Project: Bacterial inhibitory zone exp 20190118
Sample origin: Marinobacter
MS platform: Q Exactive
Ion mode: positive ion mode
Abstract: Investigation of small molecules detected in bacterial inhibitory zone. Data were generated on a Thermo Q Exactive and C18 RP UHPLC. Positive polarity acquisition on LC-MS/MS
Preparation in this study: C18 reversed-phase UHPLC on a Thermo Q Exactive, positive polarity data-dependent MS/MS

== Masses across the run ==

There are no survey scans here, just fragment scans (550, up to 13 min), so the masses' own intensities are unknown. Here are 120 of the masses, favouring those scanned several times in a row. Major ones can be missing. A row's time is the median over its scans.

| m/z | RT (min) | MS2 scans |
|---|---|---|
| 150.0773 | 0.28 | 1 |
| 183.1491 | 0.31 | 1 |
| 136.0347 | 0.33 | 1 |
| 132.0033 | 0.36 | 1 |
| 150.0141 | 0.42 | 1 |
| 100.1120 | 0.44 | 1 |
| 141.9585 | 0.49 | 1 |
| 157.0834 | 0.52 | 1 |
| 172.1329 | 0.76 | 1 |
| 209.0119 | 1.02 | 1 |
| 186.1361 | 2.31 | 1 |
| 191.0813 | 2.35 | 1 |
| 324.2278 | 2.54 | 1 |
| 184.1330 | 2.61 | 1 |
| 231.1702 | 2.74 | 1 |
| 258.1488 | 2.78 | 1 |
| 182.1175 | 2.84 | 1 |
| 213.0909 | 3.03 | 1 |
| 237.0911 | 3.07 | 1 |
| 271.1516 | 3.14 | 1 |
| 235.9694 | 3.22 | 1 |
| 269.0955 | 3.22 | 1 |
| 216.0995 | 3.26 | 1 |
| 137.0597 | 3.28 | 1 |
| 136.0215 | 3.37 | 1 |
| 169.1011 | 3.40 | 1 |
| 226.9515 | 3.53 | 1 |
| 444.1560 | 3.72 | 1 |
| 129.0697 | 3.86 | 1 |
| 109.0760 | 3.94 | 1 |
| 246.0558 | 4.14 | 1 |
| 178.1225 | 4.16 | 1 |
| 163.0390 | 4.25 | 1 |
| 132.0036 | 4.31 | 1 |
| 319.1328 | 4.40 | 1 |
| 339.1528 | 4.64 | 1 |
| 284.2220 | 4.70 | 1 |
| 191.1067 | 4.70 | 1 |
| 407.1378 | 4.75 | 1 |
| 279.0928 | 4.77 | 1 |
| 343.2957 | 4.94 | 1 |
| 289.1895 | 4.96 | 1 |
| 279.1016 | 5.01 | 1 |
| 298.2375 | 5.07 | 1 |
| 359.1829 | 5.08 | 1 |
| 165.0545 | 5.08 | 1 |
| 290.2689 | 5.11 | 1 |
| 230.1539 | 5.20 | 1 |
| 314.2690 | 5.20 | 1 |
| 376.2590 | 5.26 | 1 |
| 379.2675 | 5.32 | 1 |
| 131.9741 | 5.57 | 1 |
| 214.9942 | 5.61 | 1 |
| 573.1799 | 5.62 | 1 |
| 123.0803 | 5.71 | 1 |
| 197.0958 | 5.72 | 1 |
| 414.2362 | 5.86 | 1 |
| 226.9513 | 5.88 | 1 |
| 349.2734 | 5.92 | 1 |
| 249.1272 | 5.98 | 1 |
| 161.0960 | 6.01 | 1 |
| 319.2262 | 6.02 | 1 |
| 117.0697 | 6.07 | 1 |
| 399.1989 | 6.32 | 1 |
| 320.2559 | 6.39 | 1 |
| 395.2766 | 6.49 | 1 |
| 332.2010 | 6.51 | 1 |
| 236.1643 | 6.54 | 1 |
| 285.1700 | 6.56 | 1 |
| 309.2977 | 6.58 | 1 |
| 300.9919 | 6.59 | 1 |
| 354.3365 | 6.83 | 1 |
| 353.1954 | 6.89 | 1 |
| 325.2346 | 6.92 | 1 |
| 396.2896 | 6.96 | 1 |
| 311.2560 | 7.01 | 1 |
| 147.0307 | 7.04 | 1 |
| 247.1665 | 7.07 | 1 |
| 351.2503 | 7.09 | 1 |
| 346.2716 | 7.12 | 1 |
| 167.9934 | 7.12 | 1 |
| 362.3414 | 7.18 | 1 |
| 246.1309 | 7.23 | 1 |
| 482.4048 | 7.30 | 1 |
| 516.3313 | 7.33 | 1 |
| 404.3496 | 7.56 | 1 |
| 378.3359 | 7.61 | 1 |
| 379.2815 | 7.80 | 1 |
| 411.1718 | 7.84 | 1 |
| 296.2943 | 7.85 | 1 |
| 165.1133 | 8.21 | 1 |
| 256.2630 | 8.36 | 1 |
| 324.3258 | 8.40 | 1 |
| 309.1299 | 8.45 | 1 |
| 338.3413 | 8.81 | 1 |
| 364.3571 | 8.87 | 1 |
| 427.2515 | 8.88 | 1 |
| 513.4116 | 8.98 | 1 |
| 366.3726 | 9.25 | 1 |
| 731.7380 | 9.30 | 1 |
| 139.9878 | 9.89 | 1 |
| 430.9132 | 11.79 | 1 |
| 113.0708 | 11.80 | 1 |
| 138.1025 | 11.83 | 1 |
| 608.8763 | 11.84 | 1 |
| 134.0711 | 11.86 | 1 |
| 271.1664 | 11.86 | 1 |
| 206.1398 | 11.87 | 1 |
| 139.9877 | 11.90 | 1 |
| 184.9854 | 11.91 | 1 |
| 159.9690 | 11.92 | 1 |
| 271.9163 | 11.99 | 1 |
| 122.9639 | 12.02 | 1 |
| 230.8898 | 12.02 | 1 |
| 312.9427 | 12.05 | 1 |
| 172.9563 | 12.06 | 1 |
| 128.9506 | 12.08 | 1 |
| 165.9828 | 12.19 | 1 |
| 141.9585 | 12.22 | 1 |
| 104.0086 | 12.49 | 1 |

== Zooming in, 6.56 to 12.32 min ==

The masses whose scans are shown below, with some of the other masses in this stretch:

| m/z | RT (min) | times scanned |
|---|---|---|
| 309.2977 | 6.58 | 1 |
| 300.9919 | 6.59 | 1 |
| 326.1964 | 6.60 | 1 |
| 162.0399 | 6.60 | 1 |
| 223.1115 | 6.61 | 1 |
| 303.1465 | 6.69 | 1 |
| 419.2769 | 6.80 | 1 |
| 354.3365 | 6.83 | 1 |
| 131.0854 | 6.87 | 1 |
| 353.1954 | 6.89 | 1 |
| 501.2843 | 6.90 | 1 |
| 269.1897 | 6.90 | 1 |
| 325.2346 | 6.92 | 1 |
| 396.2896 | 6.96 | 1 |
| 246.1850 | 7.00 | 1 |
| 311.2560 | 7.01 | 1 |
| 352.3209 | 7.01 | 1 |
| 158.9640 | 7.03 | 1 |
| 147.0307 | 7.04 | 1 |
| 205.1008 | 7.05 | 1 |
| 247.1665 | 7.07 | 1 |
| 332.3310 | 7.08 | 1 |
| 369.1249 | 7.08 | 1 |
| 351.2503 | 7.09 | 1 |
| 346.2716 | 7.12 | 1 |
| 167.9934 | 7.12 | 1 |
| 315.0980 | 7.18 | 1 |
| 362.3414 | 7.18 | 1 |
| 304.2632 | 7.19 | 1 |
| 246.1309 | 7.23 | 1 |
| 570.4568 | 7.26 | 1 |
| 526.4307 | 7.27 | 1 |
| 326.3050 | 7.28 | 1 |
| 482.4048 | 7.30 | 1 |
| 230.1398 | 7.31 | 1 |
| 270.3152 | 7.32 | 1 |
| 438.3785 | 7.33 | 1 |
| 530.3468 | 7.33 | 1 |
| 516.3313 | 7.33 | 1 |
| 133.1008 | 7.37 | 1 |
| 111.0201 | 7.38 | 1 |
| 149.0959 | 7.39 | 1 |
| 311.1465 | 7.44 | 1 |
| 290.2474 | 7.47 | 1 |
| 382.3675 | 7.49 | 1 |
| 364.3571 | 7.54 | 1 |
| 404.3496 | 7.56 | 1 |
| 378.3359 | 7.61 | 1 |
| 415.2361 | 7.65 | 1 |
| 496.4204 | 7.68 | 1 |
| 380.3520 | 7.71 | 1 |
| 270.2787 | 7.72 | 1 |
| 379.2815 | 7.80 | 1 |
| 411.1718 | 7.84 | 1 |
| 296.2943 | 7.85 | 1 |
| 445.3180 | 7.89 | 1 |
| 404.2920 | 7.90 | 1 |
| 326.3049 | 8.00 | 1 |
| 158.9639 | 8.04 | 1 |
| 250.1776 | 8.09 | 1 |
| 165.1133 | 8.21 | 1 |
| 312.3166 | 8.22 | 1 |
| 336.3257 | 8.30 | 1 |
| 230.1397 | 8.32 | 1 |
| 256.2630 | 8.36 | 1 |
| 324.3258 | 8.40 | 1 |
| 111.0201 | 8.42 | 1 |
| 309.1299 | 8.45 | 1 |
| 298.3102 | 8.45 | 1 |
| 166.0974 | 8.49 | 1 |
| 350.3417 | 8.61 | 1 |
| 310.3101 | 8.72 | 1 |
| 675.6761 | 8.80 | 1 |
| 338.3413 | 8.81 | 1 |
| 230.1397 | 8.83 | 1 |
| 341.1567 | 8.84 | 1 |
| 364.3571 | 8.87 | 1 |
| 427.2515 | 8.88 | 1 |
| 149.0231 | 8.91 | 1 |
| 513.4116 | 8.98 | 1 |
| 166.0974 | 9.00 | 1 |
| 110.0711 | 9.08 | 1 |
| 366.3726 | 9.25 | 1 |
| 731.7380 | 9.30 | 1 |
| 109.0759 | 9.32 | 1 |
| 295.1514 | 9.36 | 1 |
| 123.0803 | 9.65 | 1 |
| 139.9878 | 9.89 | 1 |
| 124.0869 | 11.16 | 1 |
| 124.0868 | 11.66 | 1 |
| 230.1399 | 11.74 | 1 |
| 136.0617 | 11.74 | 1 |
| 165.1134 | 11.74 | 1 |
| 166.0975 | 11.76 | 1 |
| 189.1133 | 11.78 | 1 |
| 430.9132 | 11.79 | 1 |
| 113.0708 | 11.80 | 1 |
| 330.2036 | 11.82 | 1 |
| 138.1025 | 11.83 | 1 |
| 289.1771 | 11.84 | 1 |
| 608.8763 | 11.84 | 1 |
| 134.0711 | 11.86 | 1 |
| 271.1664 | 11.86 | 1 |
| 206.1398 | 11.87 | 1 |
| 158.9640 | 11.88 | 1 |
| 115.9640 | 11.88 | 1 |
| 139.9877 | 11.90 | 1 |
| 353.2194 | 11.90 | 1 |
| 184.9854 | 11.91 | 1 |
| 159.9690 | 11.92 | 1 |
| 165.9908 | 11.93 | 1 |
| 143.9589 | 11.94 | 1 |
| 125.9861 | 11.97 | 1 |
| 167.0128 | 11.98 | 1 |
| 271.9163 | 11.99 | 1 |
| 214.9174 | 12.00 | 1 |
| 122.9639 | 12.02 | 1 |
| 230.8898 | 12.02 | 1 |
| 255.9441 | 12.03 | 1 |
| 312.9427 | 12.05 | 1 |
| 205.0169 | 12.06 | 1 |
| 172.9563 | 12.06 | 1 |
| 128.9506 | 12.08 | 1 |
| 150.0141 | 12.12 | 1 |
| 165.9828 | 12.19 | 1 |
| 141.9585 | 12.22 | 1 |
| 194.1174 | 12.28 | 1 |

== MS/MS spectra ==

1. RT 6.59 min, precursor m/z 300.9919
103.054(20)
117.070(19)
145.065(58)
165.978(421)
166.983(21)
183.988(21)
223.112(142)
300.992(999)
C14H9N2S3+; most likely C14H8N2S3 as [M+H]+. No structure assigned.
Fragment ions: 165.978 = C7H4NS2+; 300.992 = C14H9N2S3+ precursor
Possible structures for C14H8N2S3 [M+H]+ (probability): 2-(1,3-benzothiazol-2-ylsulfanyl)-1,3-benzothiazole, c1ccc2sc(Sc3nc4ccccc4s3)nc2c1, p=35%; 1-isothiocyanato-4-(4-isothiocyanatophenyl)sulfanylbenzene, S=C=Nc1ccc(Sc2ccc(N=C=S)cc2)cc1, p=6%; none of these, p=59%

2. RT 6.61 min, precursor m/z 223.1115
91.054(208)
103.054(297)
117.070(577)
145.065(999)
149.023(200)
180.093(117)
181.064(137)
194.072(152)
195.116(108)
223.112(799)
The ion is C16H15O+.
Fragment ions: 91.054 = C7H7+; 103.054 = C8H7+; 117.070 = C9H9+; 145.065 = C10H9O+ (C6H6 lost); 180.093 = C14H12+•; 181.064 = C13H9O+ (C3H6 lost); 194.072 = C14H10O+•; 195.116 = C15H15+ (CO lost); 223.112 = C16H15O+ precursor

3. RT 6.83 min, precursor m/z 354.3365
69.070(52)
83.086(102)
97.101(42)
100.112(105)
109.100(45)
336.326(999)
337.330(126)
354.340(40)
C22H44NO2+; most likely C22H43NO2 as [M+H]+. No structure assigned.
Fragment ions: 69.070 = C5H9+; 83.086 = C6H11+; 97.101 = C7H13+; 100.112 = C6H14N+; 109.100 = C8H13+; 336.326 = C22H42NO+ (H2O lost); 354.340 = C22H44NO2+ precursor

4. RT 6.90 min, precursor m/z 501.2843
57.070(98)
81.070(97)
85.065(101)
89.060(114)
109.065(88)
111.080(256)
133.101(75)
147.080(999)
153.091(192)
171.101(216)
Tentative formulas, best first: C29H41O7+ 0.75. Assuming C29H41O7+: fragments: 171.101 C9H15O3+, 153.091 C9H13O2+, 147.080 C10H11O+, 133.101 C10H13+, 111.080 C7H11O+, 109.065 C7H9O+, 85.065 C5H9O+, 81.070 C6H9+, 57.070 C4H9+.

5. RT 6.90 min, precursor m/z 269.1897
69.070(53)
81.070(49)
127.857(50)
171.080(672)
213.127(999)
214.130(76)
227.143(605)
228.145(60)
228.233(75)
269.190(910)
The ion is C19H25O+. May be an in-source fragment.
Fragment ions: 69.070 = C5H9+; 81.070 = C6H9+; 171.080 = C12H11O+ (C7H14 lost); 213.127 = C15H17O+ (C4H8 lost); 227.143 = C16H19O+ (C3H6 lost); 269.190 = C19H25O+ precursor

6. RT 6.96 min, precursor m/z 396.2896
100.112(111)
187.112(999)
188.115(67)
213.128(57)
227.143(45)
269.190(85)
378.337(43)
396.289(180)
C26H38NO2+; most likely C26H37NO2 as [M+H]+. No structure assigned. Class: Prenol lipids.
Fragment ions: 100.112 = C6H14N+; 187.112 = C13H15O+; 213.128 = C15H17O+; 227.143 = C16H19O+; 269.190 = C19H25O+; 396.289 = C26H38NO2+ precursor
Possible structures for C26H37NO2 [M+H]+ (probability): CC(C)c1ccc2c(c1)C(=O)CC1C(C)(C(=O)NC3CCCCC3)CCCC21C (in silico), p=9%; CC(C)c1ccc2c(c1)C(=O)CC1C(C)(C(=O)N3CCCCCC3)CCCC21C (in silico), p=3%; none of these, p=88%

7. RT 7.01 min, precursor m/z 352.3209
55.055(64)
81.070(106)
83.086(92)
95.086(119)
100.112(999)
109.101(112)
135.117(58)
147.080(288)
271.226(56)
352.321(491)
C22H42NO2+; most likely C22H41NO2 as [M+H]+. No structure assigned.
Fragment ions: 55.055 = C4H7+; 81.070 = C6H9+; 83.086 = C6H11+; 95.086 = C7H11+; 100.112 = C6H14N+; 109.101 = C8H13+; 135.117 = C10H15+; 147.080 = C10H11O+; 352.321 = C22H42NO2+ precursor

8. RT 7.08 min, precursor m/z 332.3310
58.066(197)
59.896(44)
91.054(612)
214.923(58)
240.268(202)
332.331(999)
[M]+ of C23H42N: Benzyl-dimethyl-tetradecylammonium, CCCCCCCCCCCCCC[N+](C)(C)Cc1ccccc1, or an isomer much like it. Class: Benzene and substituted derivatives.
Fragment ions: 58.066 = C3H8N+; 91.054 = C7H7+; 240.268 = C16H34N+ (C7H8 lost); 332.331 = C23H42N+ precursor

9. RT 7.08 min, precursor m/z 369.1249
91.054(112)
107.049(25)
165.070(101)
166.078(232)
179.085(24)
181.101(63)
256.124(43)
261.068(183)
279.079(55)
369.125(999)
C21H22O4P+; most likely C21H21O4P as [M+H]+. No structure assigned. Class: Organic phosphoric acids and derivatives.
Fragment ions: 91.054 = C7H7+; 107.049 = C7H7O+; 165.070 = C13H9+; 166.078 = C13H10+•; 179.085 = C14H11+; 181.101 = C14H13+; 256.124 = C20H16+•; 261.068 = C14H14O3P+; 279.079 = C14H16O4P+ (C7H6 lost); 369.125 = C21H22O4P+ precursor

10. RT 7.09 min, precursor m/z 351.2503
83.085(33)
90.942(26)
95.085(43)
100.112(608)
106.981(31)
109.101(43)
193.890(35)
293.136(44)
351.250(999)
Small ions: 109.101 C8H13+, 100.112 C6H14N+, 95.085 C7H11+, 83.085 C6H11+.

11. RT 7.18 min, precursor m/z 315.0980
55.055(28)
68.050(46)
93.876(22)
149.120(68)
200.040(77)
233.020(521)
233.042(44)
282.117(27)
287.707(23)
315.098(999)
C17H19N2S2+; most likely C17H18N2S2 as [M+H]+. No structure assigned. Class: Benzothiazoles.
Fragment ions: 55.055 = C4H7+; 68.050 = C4H6N+; 149.120 = C10H15N+•; 200.040 = C11H8N2S+•; 233.020 = C11H9N2S2+ (C6H10 lost); 315.098 = C17H19N2S2+ precursor

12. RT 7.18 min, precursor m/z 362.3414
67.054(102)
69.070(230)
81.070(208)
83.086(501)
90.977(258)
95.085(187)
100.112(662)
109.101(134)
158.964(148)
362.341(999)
The ion is C24H44NO+.
Fragment ions: 67.054 = C5H7+; 69.070 = C5H9+; 81.070 = C6H9+; 83.086 = C6H11+; 95.085 = C7H11+; 100.112 = C6H14N+; 109.101 = C8H13+; 362.341 = C24H44NO+ precursor

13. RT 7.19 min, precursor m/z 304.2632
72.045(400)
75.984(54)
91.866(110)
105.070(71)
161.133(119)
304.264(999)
C20H34NO+; most likely C20H33NO as [M+H]+. No structure assigned.
Fragment ions: 72.045 = C3H6NO+; 105.070 = C8H9+; 161.133 = C12H17+; 304.264 = C20H34NO+ precursor
Possible structures for C20H33NO [M+H]+ (probability): Fenpropimorph, CC(Cc1ccc(C(C)(C)C)cc1)CN1CC(C)OC(C)C1, p=48%; Phenylethylamide 303.3, CCCCCCCCCCCC(=O)NCCc1ccccc1, p=4%; none of these, p=48%

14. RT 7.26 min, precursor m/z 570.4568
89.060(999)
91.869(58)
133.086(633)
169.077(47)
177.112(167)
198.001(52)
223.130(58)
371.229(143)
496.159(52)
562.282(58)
C29H64NO9+; most likely C29H60O9 as [M+NH4]+. No structure assigned. Class: Organooxygen compounds.
Fragment ions: 89.060 = C4H9O2+; 133.086 = C6H13O3+; 177.112 = C8H17O4+; 371.229 = C16H35O9+
Possible structures for C29H60O9 [M+NH4]+ (probability): CCCCCCCCCCCC(C)OCCOCCOCCOCCOCCOCCOCCOCCO, p=26%; CCCCCCCCCCCCCOCCOCCOCCOCCOCCOCCOCCOCCO, p=14%; CCCCCCCCCCC(CC)OCCOCCOCCOCCOCCOCCOCCOCCO (in silico), p=4%; CCCCCCC(CCCCCC)OCCOCCOCCOCCOCCOCCOCCOCCO (in silico), p=3%; none of these, p=53%

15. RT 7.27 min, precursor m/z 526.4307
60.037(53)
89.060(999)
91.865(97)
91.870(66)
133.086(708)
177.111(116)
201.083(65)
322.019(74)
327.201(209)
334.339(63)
C27H60NO8+; most likely C27H56O8 as [M+NH4]+. No structure assigned. Class: Organooxygen compounds.
Fragment ions: 327.201 = C14H31O8+
Possible structures for C27H56O8 [M+NH4]+ (probability): CCCCCCCCCCCCCOCCOCCOCCOCCOCCOCCOCCO, p=19%; CCCCCCCCCCCC(C)OCCOCCOCCOCCOCCOCCOCCO (in silico), p=10%; none of these, p=71%

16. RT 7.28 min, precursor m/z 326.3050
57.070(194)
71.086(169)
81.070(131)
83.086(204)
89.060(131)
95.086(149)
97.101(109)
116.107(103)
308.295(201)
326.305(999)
The ion is C20H40NO2+.
Fragment ions: 57.070 = C4H9+; 71.086 = C5H11+; 81.070 = C6H9+; 83.086 = C6H11+; 95.086 = C7H11+; 97.101 = C7H13+; 116.107 = C6H14NO+; 308.295 = C20H38NO+ (H2O lost); 326.305 = C20H40NO2+ precursor

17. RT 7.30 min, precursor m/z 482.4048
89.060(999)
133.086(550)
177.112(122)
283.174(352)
C25H56NO7+; most likely C25H52O7 as [M+NH4]+. No structure assigned. Class: Organooxygen compounds.
Fragment ions: 283.174 = C12H27O7+
Possible structures for C25H52O7 [M+NH4]+ (probability): CCCCCCCCCCCCCOCCOCCOCCOCCOCCOCCO, p=28%; CCCCCCCCCCCC(C)OCCOCCOCCOCCOCCOCCO (in silico), p=6%; none of these, p=66%

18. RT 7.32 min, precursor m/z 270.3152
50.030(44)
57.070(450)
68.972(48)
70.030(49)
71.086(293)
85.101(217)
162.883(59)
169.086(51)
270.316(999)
The ion is C18H40N+. Class: Organonitrogen compounds.
Fragment ions: 57.070 = C4H9+; 71.086 = C5H11+; 85.101 = C6H13+; 270.316 = C18H40N+ precursor

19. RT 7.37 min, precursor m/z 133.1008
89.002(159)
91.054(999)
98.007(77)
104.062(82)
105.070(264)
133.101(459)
The ion is C10H13+.
Fragment ions: 91.054 = C7H7+ (C3H6 lost); 105.070 = C8H9+ (C2H4 lost); 133.101 = C10H13+ precursor

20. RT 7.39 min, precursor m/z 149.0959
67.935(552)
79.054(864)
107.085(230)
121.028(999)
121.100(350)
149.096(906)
The ion is C10H13O+.

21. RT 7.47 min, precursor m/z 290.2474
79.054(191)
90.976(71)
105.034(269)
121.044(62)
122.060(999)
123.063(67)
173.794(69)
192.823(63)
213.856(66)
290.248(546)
C19H32NO+; most likely C19H31NO as [M+H]+. No structure assigned.
Fragment ions: 79.054 = C6H7+; 105.034 = C7H5O+; 122.060 = C7H8NO+; 290.248 = C19H32NO+ precursor
Possible structures for C19H31NO [M+H]+ (probability): N-dodecylbenzamide, CCCCCCCCCCCCNC(=O)c1ccccc1, p=43%; N-dodecan-6-ylbenzamide, CCCCCCC(CCCCC)NC(=O)c1ccccc1, p=12%; none of these, p=45%

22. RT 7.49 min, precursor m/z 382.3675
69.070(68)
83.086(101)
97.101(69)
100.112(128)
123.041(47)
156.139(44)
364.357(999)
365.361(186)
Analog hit: 3-hydroxyoctadecanoyl amylamine | CCCCCCCCCCCCCCCC(O)CC(=O)NCCCCC | [M+H]+ | delta +12.0000 | +C. (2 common, 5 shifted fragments) Likely C24H47NO2, observed as [M+H]+. The formula is firmer than the structure.
Fragment ions: 69.070 = C5H9+; 83.086 = C6H11+; 97.101 = C7H13+; 100.112 = C6H14N+; 156.139 = C9H18NO+; 364.357 = C24H46NO+ (H2O lost)

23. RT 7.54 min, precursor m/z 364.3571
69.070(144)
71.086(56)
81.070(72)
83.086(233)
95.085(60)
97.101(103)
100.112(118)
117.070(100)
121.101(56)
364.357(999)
The ion is C24H46NO+.
Fragment ions: 69.070 = C5H9+; 71.086 = C5H11+; 81.070 = C6H9+; 83.086 = C6H11+; 95.085 = C7H11+; 97.101 = C7H13+; 100.112 = C6H14N+; 117.070 = C9H9+; 121.101 = C9H13+; 364.357 = C24H46NO+ precursor

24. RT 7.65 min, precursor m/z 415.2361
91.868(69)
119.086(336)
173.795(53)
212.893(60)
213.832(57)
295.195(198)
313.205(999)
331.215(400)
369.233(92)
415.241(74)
Small ions: 119.086 C9H11+. Tentative formulas, best first: C19H35N4O4S+ 0.14.

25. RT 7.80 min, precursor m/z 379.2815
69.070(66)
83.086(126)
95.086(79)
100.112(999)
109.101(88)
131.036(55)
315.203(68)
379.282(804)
Small ions: 109.101 C8H13+, 100.112 C6H14N+, 95.086 C7H11+, 83.086 C6H11+, 69.070 C5H9+. Tentative formulas, best first: C18H39N2O6+ 0.13.

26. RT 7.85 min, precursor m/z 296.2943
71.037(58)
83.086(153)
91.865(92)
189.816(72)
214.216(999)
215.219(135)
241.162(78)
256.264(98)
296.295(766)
C19H38NO+; most likely C19H37NO as [M+H]+. No structure assigned.
Fragment ions: 83.086 = C6H11+; 214.216 = C13H28NO+ (C6H10 lost); 256.264 = C16H34NO+ (C3H4 lost); 296.295 = C19H38NO+ precursor

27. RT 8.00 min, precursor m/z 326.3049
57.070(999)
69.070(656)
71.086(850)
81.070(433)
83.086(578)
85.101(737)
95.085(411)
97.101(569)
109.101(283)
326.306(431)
The ion is C20H40NO2+.
Fragment ions: 57.070 = C4H9+; 69.070 = C5H9+; 71.086 = C5H11+; 81.070 = C6H9+; 83.086 = C6H11+; 85.101 = C6H13+; 95.085 = C7H11+; 97.101 = C7H13+; 109.101 = C8H13+; 326.306 = C20H40NO2+ precursor

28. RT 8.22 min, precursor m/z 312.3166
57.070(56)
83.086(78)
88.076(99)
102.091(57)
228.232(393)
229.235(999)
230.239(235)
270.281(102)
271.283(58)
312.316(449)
Small ions: 88.076 C4H10NO+, 83.086 C6H11+, 57.070 C4H9+.

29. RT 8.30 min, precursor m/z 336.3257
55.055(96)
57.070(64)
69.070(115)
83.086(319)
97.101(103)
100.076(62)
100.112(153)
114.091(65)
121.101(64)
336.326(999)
C22H42NO+; most likely C22H41NO as [M+H]+. No structure assigned.
Fragment ions: 55.055 = C4H7+; 57.070 = C4H9+; 69.070 = C5H9+; 83.086 = C6H11+; 97.101 = C7H13+; 100.076 = C5H10NO+; 100.112 = C6H14N+; 114.091 = C6H12NO+; 121.101 = C9H13+; 336.326 = C22H42NO+ precursor

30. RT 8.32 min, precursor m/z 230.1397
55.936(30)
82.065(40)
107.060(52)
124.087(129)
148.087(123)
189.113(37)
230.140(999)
The ion is C12H16N5+. Class: Diazines.
Fragment ions: 82.065 = C5H8N+; 107.060 = C6H7N2+; 124.087 = C6H10N3+; 148.087 = C8H10N3+ (C4H6N2 lost); 189.113 = C10H13N4+ (C2H3N lost); 230.140 = C12H16N5+ precursor

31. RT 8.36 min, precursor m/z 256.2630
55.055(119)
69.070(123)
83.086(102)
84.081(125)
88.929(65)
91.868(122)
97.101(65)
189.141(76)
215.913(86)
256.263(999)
C16H34NO+; most likely C16H33NO as [M+H]+. No structure assigned.
Fragment ions: 55.055 = C4H7+; 69.070 = C5H9+; 83.086 = C6H11+; 84.081 = C5H10N+; 97.101 = C7H13+; 256.263 = C16H34NO+ precursor

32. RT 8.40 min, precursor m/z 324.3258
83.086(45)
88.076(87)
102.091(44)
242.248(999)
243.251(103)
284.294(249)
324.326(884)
C21H42NO+; most likely C21H41NO as [M+H]+. No structure assigned.
Fragment ions: 83.086 = C6H11+; 88.076 = C4H10NO+; 102.091 = C5H12NO+; 242.248 = C15H32NO+ (C6H10 lost); 284.294 = C18H38NO+ (C3H4 lost); 324.326 = C21H42NO+ precursor
Possible structures for C21H41NO [M+H]+ (probability): CCCCCCCCCCCCCCC(=O)NC1CCCCC1 (in silico), p=10%; none of these, p=90%

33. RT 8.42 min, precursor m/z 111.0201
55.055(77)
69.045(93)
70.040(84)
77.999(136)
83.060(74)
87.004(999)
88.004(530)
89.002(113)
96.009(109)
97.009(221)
Not annotated.

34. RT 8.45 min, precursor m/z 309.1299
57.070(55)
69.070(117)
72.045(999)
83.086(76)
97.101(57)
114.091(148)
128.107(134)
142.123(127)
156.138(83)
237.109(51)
Small ions: 97.101 C7H13+, 83.086 C6H11+, 72.045 C3H6NO+, 69.070 C5H9+, 57.070 C4H9+. Tentative formulas, best first: C12H25N2O3S2+ 0.43; C11H21N2O8+ 0.15.

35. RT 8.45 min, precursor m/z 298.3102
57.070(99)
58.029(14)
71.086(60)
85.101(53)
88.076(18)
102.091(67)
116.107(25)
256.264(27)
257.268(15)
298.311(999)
C19H40NO+; most likely C19H39NO as [M+H]+. No structure assigned. Class: Fatty Acyls.
Fragment ions: 57.070 = C4H9+; 58.029 = C2H4NO+; 71.086 = C5H11+; 85.101 = C6H13+; 88.076 = C4H10NO+; 102.091 = C5H12NO+; 116.107 = C6H14NO+; 256.264 = C16H34NO+ (C3H6 lost); 298.311 = C19H40NO+ precursor
Possible structures for C19H39NO [M+H]+ (probability): N-methyloctadecanamide, CCCCCCCCCCCCCCCCCC(=O)NC, p=49%; nonadecanamide, CCCCCCCCCCCCCCCCCCC(N)=O, p=7%; none of these, p=44%

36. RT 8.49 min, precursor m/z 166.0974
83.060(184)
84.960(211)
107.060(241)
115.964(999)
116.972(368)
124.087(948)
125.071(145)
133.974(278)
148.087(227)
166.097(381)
C8H12N3O+; most likely C8H11N3O as [M+H]+. No structure assigned.

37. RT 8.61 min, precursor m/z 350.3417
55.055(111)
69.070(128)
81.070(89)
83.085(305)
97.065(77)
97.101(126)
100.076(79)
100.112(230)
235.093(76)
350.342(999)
C23H44NO+; most likely C23H43NO as [M+H]+. No structure assigned.
Fragment ions: 55.055 = C4H7+; 69.070 = C5H9+; 81.070 = C6H9+; 83.085 = C6H11+; 97.065 = C6H9O+; 97.101 = C7H13+; 100.076 = C5H10NO+; 100.112 = C6H14N+; 350.342 = C23H44NO+ precursor

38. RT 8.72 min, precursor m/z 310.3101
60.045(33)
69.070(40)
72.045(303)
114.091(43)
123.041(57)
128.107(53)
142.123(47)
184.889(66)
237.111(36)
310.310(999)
Probably FA 18:1 amide of dimethylamine, C20H39NO, as [M+H]+.
Fragment ions: 60.045 = C2H6NO+; 69.070 = C5H9+; 72.045 = C3H6NO+; 114.091 = C6H12NO+; 128.107 = C7H14NO+; 142.123 = C8H16NO+; 310.310 = C20H40NO+ precursor

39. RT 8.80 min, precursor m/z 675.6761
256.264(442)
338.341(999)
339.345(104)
The ion is C44H87N2O2+.
Fragment ions: 256.264 = C16H34NO+; 338.341 = C22H44NO+

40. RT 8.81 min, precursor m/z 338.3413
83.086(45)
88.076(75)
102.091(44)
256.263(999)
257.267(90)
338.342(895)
The ion is C22H44NO+. Class: Fatty Acyls.
Fragment ions: 83.086 = C6H11+; 88.076 = C4H10NO+; 102.091 = C5H12NO+; 256.263 = C16H34NO+ (C6H10 lost); 338.342 = C22H44NO+ precursor

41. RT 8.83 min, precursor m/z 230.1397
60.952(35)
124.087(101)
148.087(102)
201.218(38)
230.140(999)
The ion is C12H16N5+. This scan alone may not settle the call.
Fragment ions: 124.087 = C6H10N3+; 148.087 = C8H10N3+ (C4H6N2 lost); 230.140 = C12H16N5+ precursor

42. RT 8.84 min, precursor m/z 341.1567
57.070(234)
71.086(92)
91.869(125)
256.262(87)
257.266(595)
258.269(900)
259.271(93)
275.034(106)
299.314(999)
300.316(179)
Small ions: 71.086 C5H11+, 57.070 C4H9+.

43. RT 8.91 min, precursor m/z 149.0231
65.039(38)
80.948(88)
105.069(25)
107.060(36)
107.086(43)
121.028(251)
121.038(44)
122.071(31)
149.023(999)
The ion is C8H5O3+.
Fragment ions: 65.039 = C5H5+ (C3O3 lost); 121.028 = C7H5O2+ (CO lost); 149.023 = C8H5O3+ precursor

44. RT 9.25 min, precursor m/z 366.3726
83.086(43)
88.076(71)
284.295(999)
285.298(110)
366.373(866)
The ion is C24H48NO+. Class: Fatty Acyls.
Fragment ions: 83.086 = C6H11+; 88.076 = C4H10NO+; 284.295 = C18H38NO+ (C6H10 lost); 366.373 = C24H48NO+ precursor

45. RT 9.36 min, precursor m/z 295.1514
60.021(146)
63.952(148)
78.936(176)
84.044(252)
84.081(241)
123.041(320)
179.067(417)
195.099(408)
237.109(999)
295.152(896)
Small ions: 84.081 C5H10N+, 84.044 C4H6NO+.

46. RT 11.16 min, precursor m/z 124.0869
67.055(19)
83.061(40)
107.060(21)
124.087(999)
The ion is C6H10N3+.
Fragment ions: 67.055 = C5H7+ (CH3N3 lost); 83.061 = C4H7N2+ (C2H3N lost); 107.060 = C6H7N2+ (NH3 lost); 124.087 = C6H10N3+ precursor

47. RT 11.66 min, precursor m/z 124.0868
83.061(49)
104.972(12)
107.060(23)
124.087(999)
The ion is C6H10N3+.
Fragment ions: 83.061 = C4H7N2+ (C2H3N lost); 107.060 = C6H7N2+ (NH3 lost); 124.087 = C6H10N3+ precursor

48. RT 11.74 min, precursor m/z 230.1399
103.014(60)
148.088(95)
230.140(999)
The ion is C12H16N5+. Another ion of the same compound would help confirm this.
Fragment ions: 148.088 = C8H10N3+ (C4H6N2 lost); 230.140 = C12H16N5+ precursor

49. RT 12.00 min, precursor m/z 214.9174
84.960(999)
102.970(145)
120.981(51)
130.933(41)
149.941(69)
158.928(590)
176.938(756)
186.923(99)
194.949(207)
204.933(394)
Likely inorganic or metal-containing ion.

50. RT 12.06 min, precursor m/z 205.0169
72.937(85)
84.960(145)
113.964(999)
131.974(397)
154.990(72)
Likely inorganic or metal-containing ion.

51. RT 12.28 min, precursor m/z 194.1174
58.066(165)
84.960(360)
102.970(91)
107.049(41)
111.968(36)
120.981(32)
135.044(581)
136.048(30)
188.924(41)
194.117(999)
The ion is C11H16NO2+.
Fragment ions: 58.066 = C3H8N+; 107.049 = C7H7O+ (C4H9NO lost); 135.044 = C8H7O2+ (C3H9N lost); 194.117 = C11H16NO2+ precursor
Possible structures for C11H16NO2 [M]+ (probability): (4-carboxyphenyl)methyl-trimethylazanium, C[N+](C)(C)Cc1ccc(C(=O)O)cc1, p=32%; (3-carboxyphenyl)methyl-trimethylazanium, C[N+](C)(C)Cc1cccc(C(=O)O)c1, p=5%; none of these, p=63%

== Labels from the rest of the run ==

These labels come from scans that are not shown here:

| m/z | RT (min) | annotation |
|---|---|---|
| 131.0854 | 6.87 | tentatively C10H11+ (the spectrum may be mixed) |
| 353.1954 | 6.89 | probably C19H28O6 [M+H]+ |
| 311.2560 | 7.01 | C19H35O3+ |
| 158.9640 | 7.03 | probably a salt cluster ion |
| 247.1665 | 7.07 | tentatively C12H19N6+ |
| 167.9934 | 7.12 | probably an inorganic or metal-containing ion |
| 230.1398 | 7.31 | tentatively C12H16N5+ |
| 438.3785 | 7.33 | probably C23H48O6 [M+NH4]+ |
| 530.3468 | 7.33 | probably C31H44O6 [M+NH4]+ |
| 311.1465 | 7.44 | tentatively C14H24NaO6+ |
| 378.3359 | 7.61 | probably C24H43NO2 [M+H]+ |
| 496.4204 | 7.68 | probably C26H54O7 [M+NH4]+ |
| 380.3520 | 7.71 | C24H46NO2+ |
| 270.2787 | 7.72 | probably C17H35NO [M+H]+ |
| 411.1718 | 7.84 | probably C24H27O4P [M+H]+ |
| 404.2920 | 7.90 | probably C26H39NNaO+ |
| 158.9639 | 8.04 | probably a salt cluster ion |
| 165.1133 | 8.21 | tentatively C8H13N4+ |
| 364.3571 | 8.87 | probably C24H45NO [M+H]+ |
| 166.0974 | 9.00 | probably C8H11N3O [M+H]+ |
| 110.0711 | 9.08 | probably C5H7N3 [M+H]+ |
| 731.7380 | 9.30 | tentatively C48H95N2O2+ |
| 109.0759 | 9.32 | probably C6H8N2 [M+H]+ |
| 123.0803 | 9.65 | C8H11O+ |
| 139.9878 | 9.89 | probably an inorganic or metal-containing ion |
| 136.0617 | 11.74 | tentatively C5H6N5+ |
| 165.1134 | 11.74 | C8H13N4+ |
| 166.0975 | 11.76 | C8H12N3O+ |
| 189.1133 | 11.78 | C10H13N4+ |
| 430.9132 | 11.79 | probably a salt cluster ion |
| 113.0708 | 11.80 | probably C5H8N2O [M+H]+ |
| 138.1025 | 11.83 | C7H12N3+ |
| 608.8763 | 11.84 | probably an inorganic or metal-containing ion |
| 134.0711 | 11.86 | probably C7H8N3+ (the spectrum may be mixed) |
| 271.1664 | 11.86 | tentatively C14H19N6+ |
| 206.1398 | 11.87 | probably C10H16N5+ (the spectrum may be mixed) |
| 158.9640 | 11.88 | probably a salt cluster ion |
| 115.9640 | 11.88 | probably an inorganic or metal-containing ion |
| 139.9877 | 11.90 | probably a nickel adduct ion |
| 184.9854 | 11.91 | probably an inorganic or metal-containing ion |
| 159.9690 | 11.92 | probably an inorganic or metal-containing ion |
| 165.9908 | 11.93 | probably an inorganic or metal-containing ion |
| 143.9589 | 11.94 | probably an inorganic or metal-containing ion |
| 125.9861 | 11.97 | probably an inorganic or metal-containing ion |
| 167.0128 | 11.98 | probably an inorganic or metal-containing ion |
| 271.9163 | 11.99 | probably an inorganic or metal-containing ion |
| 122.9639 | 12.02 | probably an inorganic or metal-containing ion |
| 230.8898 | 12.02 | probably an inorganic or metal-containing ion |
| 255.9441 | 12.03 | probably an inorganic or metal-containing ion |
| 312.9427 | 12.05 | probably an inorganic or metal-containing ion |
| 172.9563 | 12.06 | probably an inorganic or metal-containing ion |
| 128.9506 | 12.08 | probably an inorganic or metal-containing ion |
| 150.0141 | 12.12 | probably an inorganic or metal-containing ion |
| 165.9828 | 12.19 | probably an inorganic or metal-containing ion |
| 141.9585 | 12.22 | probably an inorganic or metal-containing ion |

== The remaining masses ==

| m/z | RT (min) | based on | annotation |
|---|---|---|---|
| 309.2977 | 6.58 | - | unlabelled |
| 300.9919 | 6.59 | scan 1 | probably C14H8N2S3 [M+H]+ |
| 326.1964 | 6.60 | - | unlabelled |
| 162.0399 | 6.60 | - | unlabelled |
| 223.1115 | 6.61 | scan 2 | C16H15O+ |
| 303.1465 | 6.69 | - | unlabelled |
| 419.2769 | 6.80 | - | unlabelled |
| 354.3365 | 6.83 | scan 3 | probably C22H43NO2 [M+H]+ |
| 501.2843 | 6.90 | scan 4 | unlabelled |
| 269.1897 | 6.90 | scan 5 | C19H25O+ |
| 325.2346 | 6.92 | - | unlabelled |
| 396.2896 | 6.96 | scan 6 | probably C26H37NO2 [M+H]+ |
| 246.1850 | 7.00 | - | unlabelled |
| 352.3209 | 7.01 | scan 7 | probably C22H41NO2 [M+H]+ |
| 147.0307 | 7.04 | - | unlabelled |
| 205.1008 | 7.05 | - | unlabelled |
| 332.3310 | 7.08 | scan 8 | Benzyl-dimethyl-tetradecylammonium or an isomer, C23H42N [M]+, usually a lab contaminant |
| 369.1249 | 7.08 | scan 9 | probably C21H21O4P [M+H]+ |
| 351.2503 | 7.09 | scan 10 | unlabelled |
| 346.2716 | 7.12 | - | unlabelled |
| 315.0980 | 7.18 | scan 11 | probably C17H18N2S2 [M+H]+ |
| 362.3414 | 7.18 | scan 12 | C24H44NO+ |
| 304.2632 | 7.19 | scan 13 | probably C20H33NO [M+H]+ |
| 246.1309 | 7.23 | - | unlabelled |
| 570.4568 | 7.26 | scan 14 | probably C29H60O9 [M+NH4]+ |
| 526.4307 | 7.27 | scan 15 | probably C27H56O8 [M+NH4]+ |
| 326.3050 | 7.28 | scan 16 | C20H40NO2+ |
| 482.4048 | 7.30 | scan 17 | probably C25H52O7 [M+NH4]+ |
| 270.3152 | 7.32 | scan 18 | C18H40N+ |
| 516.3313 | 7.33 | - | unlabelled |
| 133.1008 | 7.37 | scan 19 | C10H13+ |
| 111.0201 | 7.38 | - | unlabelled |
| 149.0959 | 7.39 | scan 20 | probably C10H13O+ |
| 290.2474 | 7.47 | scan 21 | probably C19H31NO [M+H]+ |
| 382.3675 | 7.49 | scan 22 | probably C24H47NO2 [M+H]+ |
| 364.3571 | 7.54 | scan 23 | C24H46NO+ |
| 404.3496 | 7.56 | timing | probably [M+Na]+ of the molecule that gives 382.3675 (C24H47NO2) |
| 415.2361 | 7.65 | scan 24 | unlabelled |
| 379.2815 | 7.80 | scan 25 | unlabelled |
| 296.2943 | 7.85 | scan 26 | probably C19H37NO [M+H]+ |
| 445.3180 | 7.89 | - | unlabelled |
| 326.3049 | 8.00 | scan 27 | C20H40NO2+ |
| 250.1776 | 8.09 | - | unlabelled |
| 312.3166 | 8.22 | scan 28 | unlabelled |
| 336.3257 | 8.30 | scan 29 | probably C22H41NO [M+H]+ |
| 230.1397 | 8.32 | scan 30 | C12H16N5+ |
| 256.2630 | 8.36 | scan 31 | probably C16H33NO [M+H]+ |
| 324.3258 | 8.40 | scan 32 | probably C21H41NO [M+H]+ |
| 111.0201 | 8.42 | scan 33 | unlabelled |
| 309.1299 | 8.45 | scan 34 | unlabelled |
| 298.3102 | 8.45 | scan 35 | probably C19H39NO [M+H]+ |
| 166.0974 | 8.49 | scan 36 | probably C8H11N3O [M+H]+ |
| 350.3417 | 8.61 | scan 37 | probably C23H43NO [M+H]+ |
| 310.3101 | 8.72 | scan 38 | likely FA 18:1 amide of dimethylamine, C20H39NO [M+H]+, usually a lab contaminant |
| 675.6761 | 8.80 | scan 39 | C44H87N2O2+ |
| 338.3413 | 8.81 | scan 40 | C22H44NO+ |
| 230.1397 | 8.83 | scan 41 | probably C12H16N5+ |
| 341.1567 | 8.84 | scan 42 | unlabelled |
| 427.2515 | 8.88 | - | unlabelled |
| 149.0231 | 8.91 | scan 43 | C8H5O3+ |
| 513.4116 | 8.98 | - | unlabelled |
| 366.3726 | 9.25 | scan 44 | C24H48NO+ |
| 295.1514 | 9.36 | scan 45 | unlabelled |
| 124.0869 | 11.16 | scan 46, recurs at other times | C6H10N3+ (perhaps background, or a peak's tail) |
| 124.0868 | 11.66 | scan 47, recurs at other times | C6H10N3+ (perhaps background, or a peak's tail) |
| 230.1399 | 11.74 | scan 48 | probably C12H16N5+ |
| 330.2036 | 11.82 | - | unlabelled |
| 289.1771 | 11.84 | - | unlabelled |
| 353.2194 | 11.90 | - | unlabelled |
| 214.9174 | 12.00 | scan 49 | probably an inorganic or metal-containing ion |
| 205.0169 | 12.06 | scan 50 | probably an inorganic or metal-containing ion |
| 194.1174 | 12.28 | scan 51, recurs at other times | C11H16NO2+ (perhaps background, or a peak's tail) |

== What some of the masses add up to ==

- At 7.49 min, 2 masses probably come from one molecule, C24H47NO2: 382.3675 [M+H]+ and 404.3496 [M+Na]+.